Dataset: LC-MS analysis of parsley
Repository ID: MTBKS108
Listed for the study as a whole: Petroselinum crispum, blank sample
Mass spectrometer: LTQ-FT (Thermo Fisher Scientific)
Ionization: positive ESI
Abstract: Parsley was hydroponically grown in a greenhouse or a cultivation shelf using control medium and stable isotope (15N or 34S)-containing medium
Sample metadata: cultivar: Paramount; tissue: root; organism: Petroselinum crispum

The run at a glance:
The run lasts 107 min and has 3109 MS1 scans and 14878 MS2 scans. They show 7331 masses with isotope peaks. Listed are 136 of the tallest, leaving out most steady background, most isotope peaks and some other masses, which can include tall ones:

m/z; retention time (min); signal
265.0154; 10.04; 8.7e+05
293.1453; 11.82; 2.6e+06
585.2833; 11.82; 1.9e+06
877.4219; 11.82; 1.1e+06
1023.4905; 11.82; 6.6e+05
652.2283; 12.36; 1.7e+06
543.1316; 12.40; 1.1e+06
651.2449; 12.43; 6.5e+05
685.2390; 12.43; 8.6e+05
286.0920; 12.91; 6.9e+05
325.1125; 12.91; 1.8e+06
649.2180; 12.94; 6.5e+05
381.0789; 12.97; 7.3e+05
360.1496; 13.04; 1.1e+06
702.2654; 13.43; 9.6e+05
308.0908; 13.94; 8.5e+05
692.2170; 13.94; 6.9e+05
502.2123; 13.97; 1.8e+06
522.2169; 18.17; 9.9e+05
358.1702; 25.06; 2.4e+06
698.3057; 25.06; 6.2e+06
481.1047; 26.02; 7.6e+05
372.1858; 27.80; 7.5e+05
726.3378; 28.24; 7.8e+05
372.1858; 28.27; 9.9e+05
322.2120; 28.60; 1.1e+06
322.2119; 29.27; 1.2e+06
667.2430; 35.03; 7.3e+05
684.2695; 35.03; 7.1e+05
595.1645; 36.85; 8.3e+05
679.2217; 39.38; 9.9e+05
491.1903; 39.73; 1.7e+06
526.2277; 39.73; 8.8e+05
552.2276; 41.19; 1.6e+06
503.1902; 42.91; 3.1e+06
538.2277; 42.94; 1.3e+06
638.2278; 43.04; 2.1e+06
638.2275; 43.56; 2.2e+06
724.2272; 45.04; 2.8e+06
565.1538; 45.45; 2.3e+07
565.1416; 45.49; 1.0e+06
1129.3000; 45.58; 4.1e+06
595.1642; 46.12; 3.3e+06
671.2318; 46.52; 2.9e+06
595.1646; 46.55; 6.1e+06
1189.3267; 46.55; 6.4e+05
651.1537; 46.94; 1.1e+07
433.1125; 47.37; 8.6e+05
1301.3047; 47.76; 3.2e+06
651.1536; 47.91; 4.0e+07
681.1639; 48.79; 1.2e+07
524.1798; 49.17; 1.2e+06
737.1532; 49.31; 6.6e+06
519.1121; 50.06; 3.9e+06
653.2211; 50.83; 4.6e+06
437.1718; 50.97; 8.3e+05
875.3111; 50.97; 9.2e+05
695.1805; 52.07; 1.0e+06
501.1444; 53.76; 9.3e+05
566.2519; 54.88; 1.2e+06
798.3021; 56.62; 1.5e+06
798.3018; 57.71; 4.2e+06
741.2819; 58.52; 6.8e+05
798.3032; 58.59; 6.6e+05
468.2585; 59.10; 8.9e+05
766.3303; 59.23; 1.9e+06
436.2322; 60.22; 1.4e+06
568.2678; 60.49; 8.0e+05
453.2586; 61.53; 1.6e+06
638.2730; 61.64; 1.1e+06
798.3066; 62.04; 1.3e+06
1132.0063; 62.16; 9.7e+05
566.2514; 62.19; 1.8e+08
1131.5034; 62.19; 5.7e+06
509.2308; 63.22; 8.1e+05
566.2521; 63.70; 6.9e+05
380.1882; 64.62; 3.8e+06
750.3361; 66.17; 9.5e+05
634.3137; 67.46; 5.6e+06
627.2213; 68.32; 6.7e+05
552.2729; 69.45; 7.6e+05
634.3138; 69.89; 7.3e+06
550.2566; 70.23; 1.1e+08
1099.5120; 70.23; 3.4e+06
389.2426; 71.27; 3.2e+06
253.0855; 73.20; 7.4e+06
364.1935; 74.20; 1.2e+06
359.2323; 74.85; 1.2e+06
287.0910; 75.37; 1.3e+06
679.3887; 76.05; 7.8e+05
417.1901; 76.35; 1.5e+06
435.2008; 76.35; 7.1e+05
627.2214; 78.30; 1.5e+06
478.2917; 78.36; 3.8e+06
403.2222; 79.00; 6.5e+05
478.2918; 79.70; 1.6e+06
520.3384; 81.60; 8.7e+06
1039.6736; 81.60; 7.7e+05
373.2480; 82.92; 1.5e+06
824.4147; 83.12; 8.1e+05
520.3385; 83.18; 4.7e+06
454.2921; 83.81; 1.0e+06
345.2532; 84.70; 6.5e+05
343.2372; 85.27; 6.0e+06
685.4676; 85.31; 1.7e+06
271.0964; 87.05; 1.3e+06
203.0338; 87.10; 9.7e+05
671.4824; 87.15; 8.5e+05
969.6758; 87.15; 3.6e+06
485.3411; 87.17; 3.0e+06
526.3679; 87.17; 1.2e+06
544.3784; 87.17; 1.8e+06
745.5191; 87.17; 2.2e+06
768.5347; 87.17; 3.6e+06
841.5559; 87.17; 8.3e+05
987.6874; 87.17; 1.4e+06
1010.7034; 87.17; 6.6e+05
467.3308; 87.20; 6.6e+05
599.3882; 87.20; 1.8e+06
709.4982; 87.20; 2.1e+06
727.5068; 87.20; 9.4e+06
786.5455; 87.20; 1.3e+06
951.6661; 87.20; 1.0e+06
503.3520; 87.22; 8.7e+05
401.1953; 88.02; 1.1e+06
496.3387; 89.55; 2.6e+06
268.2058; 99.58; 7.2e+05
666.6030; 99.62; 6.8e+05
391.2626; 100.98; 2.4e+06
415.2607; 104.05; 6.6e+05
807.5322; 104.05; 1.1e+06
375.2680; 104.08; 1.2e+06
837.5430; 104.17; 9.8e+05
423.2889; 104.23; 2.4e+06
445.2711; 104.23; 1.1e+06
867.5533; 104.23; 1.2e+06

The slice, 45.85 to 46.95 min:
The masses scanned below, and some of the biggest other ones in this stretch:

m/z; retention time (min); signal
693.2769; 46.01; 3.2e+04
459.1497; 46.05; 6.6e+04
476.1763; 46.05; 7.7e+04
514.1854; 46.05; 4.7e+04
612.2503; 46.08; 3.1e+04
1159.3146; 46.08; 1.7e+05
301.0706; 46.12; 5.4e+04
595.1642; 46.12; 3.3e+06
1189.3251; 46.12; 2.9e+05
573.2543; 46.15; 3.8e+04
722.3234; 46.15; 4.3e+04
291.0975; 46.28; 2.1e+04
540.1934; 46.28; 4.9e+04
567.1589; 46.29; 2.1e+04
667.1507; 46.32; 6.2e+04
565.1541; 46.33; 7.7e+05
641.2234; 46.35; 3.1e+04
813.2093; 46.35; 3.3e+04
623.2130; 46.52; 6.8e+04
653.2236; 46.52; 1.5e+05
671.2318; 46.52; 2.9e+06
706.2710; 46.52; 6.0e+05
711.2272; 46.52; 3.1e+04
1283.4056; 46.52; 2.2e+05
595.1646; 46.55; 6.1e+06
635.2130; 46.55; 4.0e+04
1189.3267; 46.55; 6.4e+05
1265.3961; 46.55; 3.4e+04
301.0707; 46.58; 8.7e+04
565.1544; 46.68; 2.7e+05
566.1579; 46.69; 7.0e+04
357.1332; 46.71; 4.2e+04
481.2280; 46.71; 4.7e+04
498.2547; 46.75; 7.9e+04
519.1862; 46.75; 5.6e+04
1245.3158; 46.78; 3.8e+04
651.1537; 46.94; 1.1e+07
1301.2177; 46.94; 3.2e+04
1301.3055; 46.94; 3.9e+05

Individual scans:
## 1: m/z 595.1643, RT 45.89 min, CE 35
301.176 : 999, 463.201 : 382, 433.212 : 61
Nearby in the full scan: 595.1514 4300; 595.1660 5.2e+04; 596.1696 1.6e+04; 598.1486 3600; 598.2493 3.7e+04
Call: The ion is C27H31O15+. This scan alone may not settle the call. Much of the strong signal is not assigned to this ion.

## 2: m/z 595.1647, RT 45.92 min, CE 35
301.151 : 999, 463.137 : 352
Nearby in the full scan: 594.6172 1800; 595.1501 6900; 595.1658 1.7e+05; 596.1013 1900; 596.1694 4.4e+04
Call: Tentative composition C27H31O15+. This scan alone may not settle the call.

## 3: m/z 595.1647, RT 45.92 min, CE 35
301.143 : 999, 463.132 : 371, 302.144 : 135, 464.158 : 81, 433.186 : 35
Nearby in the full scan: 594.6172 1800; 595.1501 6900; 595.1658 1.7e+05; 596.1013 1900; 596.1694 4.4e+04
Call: Tentative composition C27H31O15+. This scan alone may not settle the call. (p = 0.85).
Fragment ions: 301.143 C18H21O4+

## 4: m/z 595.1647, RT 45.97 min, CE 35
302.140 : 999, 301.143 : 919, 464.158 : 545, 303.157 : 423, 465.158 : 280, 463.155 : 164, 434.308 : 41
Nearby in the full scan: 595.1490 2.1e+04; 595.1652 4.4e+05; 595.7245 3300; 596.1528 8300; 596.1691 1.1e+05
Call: Tentative composition C27H31O15+. This scan alone may not settle the call.

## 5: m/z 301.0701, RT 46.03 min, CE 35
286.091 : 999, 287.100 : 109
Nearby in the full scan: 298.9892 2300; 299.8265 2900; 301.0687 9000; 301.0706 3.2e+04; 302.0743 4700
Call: The ion is C16H13O6+. This scan alone may not settle the call. Much of the strong signal is not assigned to this ion.

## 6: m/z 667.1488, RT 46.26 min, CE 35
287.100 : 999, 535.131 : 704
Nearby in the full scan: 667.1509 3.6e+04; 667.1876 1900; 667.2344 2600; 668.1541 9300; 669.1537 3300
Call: Ranked ion formulas (unconfirmed): C23H32N4O17P+ 0.26. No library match.

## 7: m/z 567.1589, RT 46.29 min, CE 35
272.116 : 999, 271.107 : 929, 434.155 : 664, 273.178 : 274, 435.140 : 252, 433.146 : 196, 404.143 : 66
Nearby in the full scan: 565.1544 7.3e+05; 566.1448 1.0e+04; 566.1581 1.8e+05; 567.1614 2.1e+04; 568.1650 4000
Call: Ranked ion formulas (unconfirmed): C26H28N2NaO11+ 0.33. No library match.

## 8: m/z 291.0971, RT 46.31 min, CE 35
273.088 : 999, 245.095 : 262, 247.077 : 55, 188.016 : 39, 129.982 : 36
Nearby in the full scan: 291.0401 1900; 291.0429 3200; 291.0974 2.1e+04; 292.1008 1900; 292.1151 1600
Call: Neutral losses: H2O to 273.088. Ranked ion formulas (unconfirmed): C14H15N2O5+ 0.86. The first would be C14H14N2O5 as [M+H]+. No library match.

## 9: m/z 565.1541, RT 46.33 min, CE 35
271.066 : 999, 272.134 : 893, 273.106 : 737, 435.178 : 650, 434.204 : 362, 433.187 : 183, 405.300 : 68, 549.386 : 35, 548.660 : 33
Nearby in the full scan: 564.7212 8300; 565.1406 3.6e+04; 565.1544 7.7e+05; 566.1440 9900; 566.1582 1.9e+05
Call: Tentative composition C26H29O14+. This scan alone may not settle the call. Much of the strong signal is not assigned to this ion.

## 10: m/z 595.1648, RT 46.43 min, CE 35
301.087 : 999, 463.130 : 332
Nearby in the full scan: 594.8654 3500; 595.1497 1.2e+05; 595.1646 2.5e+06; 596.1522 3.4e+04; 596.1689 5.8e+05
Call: Tentative composition C27H31O15+. This scan alone may not settle the call. (p = 0.90).
Fragment ions: 301.087 C20H13O3+

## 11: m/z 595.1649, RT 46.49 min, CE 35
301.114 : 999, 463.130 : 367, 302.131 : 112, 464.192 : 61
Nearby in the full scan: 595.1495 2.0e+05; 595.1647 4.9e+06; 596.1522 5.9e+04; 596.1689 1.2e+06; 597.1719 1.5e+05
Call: Tentative composition C27H31O15+. This scan alone may not settle the call. (p = 0.90).
Fragment ions: 302.131 C21H18O2+•; 301.114 C10H21O10+

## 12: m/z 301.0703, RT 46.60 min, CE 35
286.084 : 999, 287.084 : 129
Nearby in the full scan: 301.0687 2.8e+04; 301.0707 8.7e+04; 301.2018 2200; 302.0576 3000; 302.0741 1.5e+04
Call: Tentative composition C16H13O6+. This scan alone may not settle the call. Much of the strong signal is not assigned to this ion.

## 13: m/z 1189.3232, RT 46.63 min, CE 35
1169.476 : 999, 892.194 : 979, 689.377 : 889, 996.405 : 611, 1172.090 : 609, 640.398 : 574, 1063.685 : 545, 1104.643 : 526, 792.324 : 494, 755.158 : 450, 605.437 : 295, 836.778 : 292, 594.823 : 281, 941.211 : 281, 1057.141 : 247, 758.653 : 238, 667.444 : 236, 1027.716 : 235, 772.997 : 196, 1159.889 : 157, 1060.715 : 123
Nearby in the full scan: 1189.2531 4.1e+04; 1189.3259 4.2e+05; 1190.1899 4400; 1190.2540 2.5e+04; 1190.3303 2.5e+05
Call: Tentative composition C54H61O30+. This scan alone may not settle the call. Much of the strong signal is not assigned to this ion.

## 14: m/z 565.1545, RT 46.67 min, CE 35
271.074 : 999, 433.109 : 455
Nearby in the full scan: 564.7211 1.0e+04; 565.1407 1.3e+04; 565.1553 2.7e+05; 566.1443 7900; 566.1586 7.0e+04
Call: Tentative composition C26H29O14+. This scan alone may not settle the call.

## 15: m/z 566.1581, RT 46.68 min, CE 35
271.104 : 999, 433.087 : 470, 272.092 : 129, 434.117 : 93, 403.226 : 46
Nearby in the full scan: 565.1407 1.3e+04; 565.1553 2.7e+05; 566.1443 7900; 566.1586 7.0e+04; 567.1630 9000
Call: Tentative composition C26H29O14+. The selected precursor is its M+1 isotope peak. (p = 0.87)

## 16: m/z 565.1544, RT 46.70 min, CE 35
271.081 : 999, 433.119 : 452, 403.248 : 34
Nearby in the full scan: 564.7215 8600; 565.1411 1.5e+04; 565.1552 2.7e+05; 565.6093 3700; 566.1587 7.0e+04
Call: Tentative composition C26H29O14+. This scan alone may not settle the call. (p = 0.88).
Fragment ions: 271.081 C12H15O7+
Structure candidates for C26H28O14 [M+H]+, most likely first: CC(=O)OCC1OC(OC2=CC(=O)c3c(O)c(C)c(C)c(O)c3C2=O)C(OC(C)=O)C(OC(C)=O)C1OC(C)=O (15%); something else (85%)

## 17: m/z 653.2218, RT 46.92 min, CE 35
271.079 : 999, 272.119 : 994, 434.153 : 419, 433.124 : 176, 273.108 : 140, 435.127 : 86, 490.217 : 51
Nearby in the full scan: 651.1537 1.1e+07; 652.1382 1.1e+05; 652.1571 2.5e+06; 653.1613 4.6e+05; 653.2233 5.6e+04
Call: Ranked ion formulas (unconfirmed): C33H34N4NaO9+ 0.10. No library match. The spectrum may be mixed.

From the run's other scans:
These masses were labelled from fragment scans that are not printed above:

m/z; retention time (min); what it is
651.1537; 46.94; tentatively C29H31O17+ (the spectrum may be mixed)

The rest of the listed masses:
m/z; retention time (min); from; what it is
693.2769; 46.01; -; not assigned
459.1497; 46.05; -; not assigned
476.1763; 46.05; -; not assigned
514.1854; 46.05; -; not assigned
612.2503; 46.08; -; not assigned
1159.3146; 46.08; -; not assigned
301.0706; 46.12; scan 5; probably C16H13O6+ (the spectrum may be mixed)
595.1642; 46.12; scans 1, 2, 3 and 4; probably C27H31O15+ (the spectrum may be mixed)
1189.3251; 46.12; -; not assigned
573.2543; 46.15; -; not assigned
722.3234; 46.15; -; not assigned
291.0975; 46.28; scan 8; not assigned
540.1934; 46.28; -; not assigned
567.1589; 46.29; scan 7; not assigned
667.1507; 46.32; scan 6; not assigned
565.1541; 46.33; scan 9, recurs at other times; tentatively C26H29O14+ (the spectrum may be mixed) (perhaps background, or a peak's tail)
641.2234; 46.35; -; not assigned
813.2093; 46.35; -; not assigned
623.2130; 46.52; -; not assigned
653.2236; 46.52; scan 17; not assigned
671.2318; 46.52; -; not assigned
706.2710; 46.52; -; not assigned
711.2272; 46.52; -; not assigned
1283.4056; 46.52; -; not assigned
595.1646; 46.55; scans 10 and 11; tentatively C27H31O15+
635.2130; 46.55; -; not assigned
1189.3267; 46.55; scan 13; tentatively C54H61O30+ (the spectrum may be mixed)
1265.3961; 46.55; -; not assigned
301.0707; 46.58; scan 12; tentatively C16H13O6+ (the spectrum may be mixed)
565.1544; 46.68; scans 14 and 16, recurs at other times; tentatively C26H29O14+ (perhaps background, or a peak's tail)
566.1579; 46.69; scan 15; perhaps an isotope peak of C26H29O14+
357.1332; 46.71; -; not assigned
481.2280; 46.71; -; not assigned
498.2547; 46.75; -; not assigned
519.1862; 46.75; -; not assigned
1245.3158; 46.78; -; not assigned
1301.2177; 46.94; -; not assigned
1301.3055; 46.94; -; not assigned